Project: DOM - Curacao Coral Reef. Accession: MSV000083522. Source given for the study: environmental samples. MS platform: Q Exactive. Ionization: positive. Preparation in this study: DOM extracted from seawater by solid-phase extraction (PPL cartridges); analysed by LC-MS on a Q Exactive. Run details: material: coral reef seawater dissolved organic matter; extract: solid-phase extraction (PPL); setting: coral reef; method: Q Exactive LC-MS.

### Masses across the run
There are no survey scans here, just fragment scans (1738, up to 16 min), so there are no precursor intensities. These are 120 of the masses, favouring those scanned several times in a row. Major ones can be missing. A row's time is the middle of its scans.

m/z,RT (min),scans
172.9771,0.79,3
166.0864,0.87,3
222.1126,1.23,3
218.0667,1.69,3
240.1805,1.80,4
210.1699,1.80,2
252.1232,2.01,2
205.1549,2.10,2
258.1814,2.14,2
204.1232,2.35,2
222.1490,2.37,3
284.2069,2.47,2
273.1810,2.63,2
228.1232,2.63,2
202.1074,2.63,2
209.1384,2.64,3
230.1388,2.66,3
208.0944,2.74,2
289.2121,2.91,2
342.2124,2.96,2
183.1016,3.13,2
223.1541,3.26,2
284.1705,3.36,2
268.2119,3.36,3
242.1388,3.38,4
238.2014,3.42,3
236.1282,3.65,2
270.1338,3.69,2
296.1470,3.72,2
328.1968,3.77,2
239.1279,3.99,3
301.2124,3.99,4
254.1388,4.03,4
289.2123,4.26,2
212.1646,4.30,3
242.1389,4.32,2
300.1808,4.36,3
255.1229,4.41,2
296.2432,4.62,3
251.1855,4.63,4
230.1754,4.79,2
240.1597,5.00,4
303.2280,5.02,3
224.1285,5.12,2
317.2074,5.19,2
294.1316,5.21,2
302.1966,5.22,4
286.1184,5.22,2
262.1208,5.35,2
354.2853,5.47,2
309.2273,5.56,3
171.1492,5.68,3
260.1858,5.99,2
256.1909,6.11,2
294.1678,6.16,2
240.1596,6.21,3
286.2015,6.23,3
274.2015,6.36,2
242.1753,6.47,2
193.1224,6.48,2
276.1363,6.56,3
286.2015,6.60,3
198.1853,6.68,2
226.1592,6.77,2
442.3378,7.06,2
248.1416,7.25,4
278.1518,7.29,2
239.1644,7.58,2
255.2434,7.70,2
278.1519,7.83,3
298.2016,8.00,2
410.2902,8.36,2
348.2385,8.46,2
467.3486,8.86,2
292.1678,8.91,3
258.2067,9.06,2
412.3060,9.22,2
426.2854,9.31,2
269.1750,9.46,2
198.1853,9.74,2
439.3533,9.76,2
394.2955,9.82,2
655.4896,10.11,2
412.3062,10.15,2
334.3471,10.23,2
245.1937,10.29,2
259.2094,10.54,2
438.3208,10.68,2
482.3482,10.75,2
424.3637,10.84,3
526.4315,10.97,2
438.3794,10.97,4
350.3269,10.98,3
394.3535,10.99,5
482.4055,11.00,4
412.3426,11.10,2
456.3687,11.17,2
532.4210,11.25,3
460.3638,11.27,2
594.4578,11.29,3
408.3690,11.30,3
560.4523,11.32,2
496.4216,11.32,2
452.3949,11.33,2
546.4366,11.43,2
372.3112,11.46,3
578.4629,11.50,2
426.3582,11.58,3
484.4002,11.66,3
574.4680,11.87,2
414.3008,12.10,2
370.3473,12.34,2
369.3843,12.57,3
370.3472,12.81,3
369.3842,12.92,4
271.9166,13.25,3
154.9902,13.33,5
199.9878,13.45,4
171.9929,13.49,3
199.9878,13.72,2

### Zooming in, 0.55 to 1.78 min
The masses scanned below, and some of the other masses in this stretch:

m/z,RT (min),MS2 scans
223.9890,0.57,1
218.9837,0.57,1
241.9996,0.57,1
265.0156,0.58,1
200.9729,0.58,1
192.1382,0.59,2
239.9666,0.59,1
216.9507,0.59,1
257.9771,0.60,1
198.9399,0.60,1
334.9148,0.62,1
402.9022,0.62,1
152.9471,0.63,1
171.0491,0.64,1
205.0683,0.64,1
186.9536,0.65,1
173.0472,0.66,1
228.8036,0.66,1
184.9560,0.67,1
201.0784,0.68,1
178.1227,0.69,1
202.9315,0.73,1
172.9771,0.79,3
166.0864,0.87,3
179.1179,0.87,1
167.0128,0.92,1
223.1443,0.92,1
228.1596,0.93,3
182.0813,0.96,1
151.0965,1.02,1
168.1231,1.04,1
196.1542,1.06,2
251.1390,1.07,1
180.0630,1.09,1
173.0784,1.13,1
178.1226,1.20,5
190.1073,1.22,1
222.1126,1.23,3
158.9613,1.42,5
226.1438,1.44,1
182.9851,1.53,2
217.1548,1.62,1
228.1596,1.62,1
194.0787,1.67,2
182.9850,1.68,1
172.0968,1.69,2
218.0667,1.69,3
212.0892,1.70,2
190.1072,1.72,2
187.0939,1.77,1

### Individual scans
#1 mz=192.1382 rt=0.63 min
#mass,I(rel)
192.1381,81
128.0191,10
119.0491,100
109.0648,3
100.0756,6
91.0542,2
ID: The ion is C12H18NO+. Estimated probability 1.00.
Peak assignments: 192.1381 = C12H18NO+ (precursor); 119.0491 = C8H7O+; 100.0756 = C5H10NO+

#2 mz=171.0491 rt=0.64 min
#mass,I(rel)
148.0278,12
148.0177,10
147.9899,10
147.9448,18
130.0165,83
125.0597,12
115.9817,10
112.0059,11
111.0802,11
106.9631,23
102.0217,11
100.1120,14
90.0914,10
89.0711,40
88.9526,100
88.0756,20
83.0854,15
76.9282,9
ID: Fragments with one fitting formula: 125.0597 C7H9O2+, 111.0802 C7H11O+, 83.0854 C6H11+. Formula: undetermined. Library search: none.

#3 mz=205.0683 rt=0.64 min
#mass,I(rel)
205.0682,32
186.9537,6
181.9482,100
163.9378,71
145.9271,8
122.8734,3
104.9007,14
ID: Tentative composition C6H14NaO6+. This ion alone may not settle the call. Some main peaks are unassigned, so the spectrum may be mixed.

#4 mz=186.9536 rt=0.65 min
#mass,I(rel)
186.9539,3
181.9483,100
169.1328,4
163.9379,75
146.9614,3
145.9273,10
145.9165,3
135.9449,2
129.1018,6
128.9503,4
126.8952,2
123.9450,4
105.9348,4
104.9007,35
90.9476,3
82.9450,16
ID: Reads as inorganic or metal-containing ion. Estimated probability 0.80.

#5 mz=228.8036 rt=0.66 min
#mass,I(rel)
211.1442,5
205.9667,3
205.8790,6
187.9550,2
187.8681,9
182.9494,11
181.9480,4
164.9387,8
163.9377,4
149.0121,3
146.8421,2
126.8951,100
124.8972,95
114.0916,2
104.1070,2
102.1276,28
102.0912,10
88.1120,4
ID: Reads as inorganic or metal-containing ion. Estimated probability 0.80.

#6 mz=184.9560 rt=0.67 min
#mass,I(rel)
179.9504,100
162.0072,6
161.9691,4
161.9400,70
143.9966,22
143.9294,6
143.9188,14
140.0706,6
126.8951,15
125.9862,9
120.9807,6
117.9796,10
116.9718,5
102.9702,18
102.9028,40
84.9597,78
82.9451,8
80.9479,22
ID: Reads as inorganic or metal-containing ion. Estimated probability 0.80.

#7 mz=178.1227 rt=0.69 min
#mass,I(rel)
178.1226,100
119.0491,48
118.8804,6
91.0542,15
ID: The ion is C11H16NO+. Estimated probability 1.00.
Ranked candidates for C11H16NO [M]+: 15% trimethyl(phenacyl)azanium, C[N+](C)(C)CC(=O)c1ccccc1; 5% (2-formylphenyl)methyl-trimethylazanium, C[N+](C)(C)Cc1ccccc1C=O; 80% none of these
Peak assignments: 178.1226 = C11H16NO+ (precursor); 119.0491 = C8H7O+; 91.0542 = C7H7+

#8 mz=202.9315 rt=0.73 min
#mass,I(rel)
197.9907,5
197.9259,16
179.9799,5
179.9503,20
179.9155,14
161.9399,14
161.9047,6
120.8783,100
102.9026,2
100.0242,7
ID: Reads as inorganic or metal-containing ion. Estimated probability 0.80.

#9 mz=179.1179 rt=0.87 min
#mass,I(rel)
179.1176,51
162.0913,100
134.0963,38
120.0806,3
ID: The ion is C10H15N2O+. Estimated probability 1.00.
Peak assignments: 179.1176 = C10H15N2O+ (precursor); 162.0913 = C10H12NO+; 134.0963 = C9H12N+

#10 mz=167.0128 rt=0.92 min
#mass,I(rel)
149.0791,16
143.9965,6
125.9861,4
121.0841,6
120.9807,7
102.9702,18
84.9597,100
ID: Reads as inorganic or metal-containing ion. Estimated probability 0.80.

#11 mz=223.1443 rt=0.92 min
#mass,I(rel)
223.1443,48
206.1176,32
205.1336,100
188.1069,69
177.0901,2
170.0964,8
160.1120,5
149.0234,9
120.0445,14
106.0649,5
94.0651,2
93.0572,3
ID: Tentative composition C12H19N2O2+. Estimated probability 0.87.
Peak assignments: 223.1443 = C12H19N2O2+ (precursor); 206.1176 = C12H16NO2+; 205.1336 = C12H17N2O+; 188.1069 = C12H14NO+; 170.0964 = C12H12N+; 160.1120 = C11H14N+; 120.0445 = C7H6NO+; 106.0649 = C7H8N+

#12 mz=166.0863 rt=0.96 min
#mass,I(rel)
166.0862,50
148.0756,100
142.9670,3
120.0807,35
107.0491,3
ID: C9H12NO2+; most likely C9H11NO2 as [M+H]+. No structure assigned. Estimated probability 0.87.
Ranked candidates for C9H11NO2 [M+H]+: 14% Atrolactamide, CC(O)(C(N)=O)c1ccccc1; 86% none of these
Peak assignments: 166.0862 = C9H12NO2+ (precursor); 148.0756 = C9H10NO+; 120.0807 = C8H10N+

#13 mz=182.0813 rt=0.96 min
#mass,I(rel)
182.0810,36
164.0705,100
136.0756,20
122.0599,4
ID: C9H12NO3+; most likely C9H11NO3 as [M+H]+. No structure assigned. Estimated probability 0.99.
Peak assignments: 182.0810 = C9H12NO3+ (precursor); 164.0705 = C9H10NO2+; 136.0756 = C8H10NO+

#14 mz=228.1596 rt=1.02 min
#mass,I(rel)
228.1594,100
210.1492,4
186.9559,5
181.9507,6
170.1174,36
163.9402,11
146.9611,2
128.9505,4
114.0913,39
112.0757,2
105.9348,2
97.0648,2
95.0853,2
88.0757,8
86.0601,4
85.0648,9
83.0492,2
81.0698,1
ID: The ion is C12H22NO3+. Estimated probability 1.00.
Peak assignments: 228.1594 = C12H22NO3+ (precursor); 210.1492 = C12H20NO2+; 170.1174 = C9H16NO2+; 114.0913 = C6H12NO+; 112.0757 = C6H10NO+; 97.0648 = C6H9O+; 95.0853 = C7H11+; 88.0757 = C4H10NO+; 86.0601 = C4H8NO+; 85.0648 = C5H9O+; 83.0492 = C5H7O+

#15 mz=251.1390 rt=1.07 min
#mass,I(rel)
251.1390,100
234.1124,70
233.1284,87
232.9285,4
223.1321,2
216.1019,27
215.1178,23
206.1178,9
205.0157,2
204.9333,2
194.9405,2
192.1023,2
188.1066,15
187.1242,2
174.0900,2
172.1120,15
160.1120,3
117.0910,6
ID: C13H19N2O3+; most likely C13H18N2O3 as [M+H]+. No structure assigned. Estimated probability 0.72.
Ranked candidates for C13H18N2O3 [M+H]+: 32% 2,6-diamino-7-oxo-7-phenylheptanoic acid, NC(CCCC(N)C(=O)c1ccccc1)C(=O)O; 5% 6-amino-2-benzamidohexanoic acid, NCCCCC(NC(=O)c1ccccc1)C(=O)O; 3% 2-[(2S)-2,6-diaminohexanoyl]-4-hydroxybenzaldehyde, NCCCCC(N)C(=O)c1cc(O)ccc1C=O; 60% none of these
Peak assignments: 251.1390 = C13H19N2O3+ (precursor); 234.1124 = C13H16NO3+; 233.1284 = C13H17N2O2+; 216.1019 = C13H14NO2+; 215.1178 = C13H15N2O+; 206.1178 = C12H16NO2+; 188.1066 = C12H14NO+; 172.1120 = C12H14N+; 117.0910 = C6H13O2+

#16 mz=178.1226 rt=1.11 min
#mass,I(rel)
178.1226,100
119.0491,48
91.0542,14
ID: The ion is C11H16NO+. Estimated probability 1.00.
Peak assignments: 178.1226 = C11H16NO+ (precursor); 119.0491 = C8H7O+; 91.0542 = C7H7+

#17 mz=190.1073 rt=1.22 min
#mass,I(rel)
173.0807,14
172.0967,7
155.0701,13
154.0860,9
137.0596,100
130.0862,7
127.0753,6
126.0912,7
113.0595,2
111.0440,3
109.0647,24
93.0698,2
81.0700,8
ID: The ion is C8H16NO4+. Estimated probability 0.99.
Peak assignments: 173.0807 = C8H13O4+; 172.0967 = C8H14NO3+; 155.0701 = C8H11O3+; 154.0860 = C8H12NO2+; 137.0596 = C8H9O2+; 130.0862 = C6H12NO2+; 127.0753 = C7H11O2+; 126.0912 = C7H12NO+; 109.0647 = C7H9O+; 81.0700 = C6H9+

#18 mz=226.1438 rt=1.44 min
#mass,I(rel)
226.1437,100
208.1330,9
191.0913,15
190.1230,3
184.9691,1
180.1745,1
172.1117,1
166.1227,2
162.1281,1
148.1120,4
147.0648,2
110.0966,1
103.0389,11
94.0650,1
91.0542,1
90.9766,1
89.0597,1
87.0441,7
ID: C12H20NO3+; most likely C12H19NO3 as [M+H]+. No structure assigned. Estimated probability 0.83.
Peak assignments: 226.1437 = C12H20NO3+ (precursor); 208.1330 = C12H18NO2+; 190.1230 = C12H16NO+; 172.1117 = C12H14N+; 166.1227 = C10H16NO+; 162.1281 = C11H16N+; 148.1120 = C10H14N+; 110.0966 = C7H12N+; 103.0389 = C4H7O3+; 94.0650 = C6H8N+; 91.0542 = C7H7+; 87.0441 = C4H7O2+

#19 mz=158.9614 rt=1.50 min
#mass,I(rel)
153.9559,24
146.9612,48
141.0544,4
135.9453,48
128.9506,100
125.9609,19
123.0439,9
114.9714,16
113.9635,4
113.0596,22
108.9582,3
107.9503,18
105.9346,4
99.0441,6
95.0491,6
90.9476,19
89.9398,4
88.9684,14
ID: Reads as salt cluster ion. Estimated probability 0.80.

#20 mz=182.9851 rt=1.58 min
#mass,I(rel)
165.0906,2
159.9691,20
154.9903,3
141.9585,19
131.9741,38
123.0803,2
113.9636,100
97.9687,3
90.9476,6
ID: Reads as inorganic or metal-containing ion. Estimated probability 0.80.

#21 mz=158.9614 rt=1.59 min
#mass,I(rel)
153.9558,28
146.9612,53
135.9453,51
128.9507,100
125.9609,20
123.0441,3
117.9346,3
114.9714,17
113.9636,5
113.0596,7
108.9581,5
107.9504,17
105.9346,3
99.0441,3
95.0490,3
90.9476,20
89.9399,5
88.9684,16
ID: Reads as salt cluster ion. Estimated probability 0.80.

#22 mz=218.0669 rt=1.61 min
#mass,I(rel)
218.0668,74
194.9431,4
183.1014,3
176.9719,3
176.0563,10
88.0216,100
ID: Tentative composition C9H16NOS2+. Estimated probability 0.60.
Peak assignments: 218.0668 = C9H16NOS2+ (precursor); 176.0563 = C7H14NS2+; 88.0216 = C3H6NS+

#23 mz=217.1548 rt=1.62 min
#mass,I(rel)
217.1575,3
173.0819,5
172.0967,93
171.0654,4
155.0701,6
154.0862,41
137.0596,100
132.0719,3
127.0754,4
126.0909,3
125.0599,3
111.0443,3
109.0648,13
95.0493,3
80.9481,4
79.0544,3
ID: Losses from the precursor: C2H7N to 172.0967. Fragments with one fitting formula: 172.0967 C8H14NO3+, 109.0648 C7H9O+. Candidate ion formulas, none certain: C10H21N2O3+, score 0.23. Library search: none.

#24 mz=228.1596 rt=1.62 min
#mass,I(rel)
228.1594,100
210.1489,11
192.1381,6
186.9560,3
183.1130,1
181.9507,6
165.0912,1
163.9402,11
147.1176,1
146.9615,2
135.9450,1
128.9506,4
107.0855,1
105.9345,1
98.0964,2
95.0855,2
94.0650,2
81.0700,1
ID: The ion is C12H22NO3+.

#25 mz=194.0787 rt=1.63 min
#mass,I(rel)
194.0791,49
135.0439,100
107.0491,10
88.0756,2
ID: The ion is C8H13NNaO3+. This ion alone may not settle the call. Estimated probability 0.97.
Peak assignments: 194.0791 = C8H13NNaO3+ (precursor); 135.0439 = C8H7O2+; 107.0491 = C7H7O+

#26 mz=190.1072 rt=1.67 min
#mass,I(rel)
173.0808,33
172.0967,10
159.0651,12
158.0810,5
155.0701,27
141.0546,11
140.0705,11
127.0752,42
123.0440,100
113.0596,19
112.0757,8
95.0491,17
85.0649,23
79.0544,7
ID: C8H16NO4+; most likely C8H12O4 as [M+NH4]+. No structure assigned. Estimated probability 0.96.
Ranked candidates for C8H12O4 [M+NH4]+: 13% methyl 5,5-dimethyl-2-oxooxolane-3-carboxylate, COC(=O)C1CC(C)(C)OC1=O; 3% methyl (2R,3R)-2,3-dimethyl-5-oxooxolane-2-carboxylate, COC(=O)C1(C)OC(=O)CC1C; 84% none of these
Peak assignments: 173.0808 = C8H13O4+; 172.0967 = C8H14NO3+; 159.0651 = C7H11O4+; 158.0810 = C7H12NO3+; 155.0701 = C8H11O3+; 141.0546 = C7H9O3+; 127.0752 = C7H11O2+; 123.0440 = C7H7O2+; 113.0596 = C6H9O2+; 95.0491 = C6H7O+; 85.0649 = C5H9O+; 79.0544 = C6H7+

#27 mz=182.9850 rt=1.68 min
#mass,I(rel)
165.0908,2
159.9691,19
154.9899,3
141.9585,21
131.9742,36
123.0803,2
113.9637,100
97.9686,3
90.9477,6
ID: Reads as inorganic or metal-containing ion. Estimated probability 0.80.

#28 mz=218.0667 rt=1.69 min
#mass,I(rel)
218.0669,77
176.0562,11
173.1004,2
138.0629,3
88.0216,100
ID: Tentative composition C9H16NOS2+. Estimated probability 0.60.
Peak assignments: 218.0669 = C9H16NOS2+ (precursor); 176.0562 = C7H14NS2+; 88.0216 = C3H6NS+

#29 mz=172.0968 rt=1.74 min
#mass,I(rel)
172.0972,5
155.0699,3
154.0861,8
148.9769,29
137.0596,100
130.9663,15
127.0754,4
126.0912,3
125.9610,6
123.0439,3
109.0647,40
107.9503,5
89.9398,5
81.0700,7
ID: The ion is C8H14NO3+. Estimated probability 1.00.
Peak assignments: 172.0972 = C8H14NO3+ (precursor); 154.0861 = C8H12NO2+; 137.0596 = C8H9O2+; 127.0754 = C7H11O2+; 109.0647 = C7H9O+; 81.0700 = C6H9+

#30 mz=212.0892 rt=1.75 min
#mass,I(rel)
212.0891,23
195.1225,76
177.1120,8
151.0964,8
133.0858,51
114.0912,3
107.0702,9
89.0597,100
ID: The ion is C8H15NNaO4+. This ion alone may not settle the call. Estimated probability 0.97.
Peak assignments: 212.0891 = C8H15NNaO4+ (precursor); 133.0858 = C6H13O3+; 107.0702 = C4H11O3+; 89.0597 = C4H9O2+

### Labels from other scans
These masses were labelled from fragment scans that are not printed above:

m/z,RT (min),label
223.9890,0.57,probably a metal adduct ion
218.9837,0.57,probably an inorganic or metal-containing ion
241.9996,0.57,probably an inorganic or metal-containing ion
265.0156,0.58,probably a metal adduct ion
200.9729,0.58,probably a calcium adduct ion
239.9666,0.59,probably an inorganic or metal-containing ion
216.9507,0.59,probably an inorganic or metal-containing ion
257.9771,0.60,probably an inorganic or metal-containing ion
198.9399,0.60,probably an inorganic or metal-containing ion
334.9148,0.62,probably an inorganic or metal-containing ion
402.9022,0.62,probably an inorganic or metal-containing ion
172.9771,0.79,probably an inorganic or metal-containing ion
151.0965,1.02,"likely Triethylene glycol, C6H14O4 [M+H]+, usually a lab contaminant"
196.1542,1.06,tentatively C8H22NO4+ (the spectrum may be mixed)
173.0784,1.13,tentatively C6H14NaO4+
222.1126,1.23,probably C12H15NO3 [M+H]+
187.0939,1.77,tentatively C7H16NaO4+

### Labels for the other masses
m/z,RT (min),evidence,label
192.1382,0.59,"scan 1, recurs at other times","C12H18NO+ (perhaps background, or a peak's tail)"
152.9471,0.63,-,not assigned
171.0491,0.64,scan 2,not assigned
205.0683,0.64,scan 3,tentatively C6H14NaO6+ (the spectrum may be mixed)
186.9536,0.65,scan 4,probably an inorganic or metal-containing ion
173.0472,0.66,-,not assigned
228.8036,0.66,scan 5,probably an inorganic or metal-containing ion
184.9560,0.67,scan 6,probably an inorganic or metal-containing ion
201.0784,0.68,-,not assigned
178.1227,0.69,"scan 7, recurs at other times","C11H16NO+ (perhaps background, or a peak's tail)"
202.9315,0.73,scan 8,probably an inorganic or metal-containing ion
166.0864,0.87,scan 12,probably C9H11NO2 [M+H]+
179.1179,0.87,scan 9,C10H15N2O+
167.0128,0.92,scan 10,probably an inorganic or metal-containing ion
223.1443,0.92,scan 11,tentatively C12H19N2O2+
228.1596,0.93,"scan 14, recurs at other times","C12H22NO3+ (perhaps background, or a peak's tail)"
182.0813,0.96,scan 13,probably C9H11NO3 [M+H]+
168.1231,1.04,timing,"probably [M+NH4]+ of the molecule that gives 151.0965 (likely Triethylene glycol), usually a lab contaminant"
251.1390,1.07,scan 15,probably C13H18N2O3 [M+H]+
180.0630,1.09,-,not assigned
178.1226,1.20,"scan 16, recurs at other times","C11H16NO+ (perhaps background, or a peak's tail)"
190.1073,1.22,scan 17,C8H16NO4+
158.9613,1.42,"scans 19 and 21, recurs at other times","probably a salt cluster ion (perhaps background, or a peak's tail)"
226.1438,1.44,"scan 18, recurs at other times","probably C12H19NO3 [M+H]+ (perhaps background, or a peak's tail)"
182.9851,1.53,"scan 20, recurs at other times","probably an inorganic or metal-containing ion (perhaps background, or a peak's tail)"
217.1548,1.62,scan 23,not assigned
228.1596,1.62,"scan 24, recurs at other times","probably C12H22NO3+ (perhaps background, or a peak's tail)"
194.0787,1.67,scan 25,probably C8H13NNaO3+
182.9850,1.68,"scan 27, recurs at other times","probably an inorganic or metal-containing ion (perhaps background, or a peak's tail)"
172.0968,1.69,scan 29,C8H14NO3+
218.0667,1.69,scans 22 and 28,tentatively C9H16NOS2+
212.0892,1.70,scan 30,probably C8H15NNaO4+
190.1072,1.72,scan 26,probably C8H12O4 [M+NH4]+

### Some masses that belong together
- At 1.02 min, 2 masses probably come from one molecule, likely Triethylene glycol (C6H14O4), usually a lab contaminant: 151.0965 [M+H]+ and 168.1231 [M+NH4]+.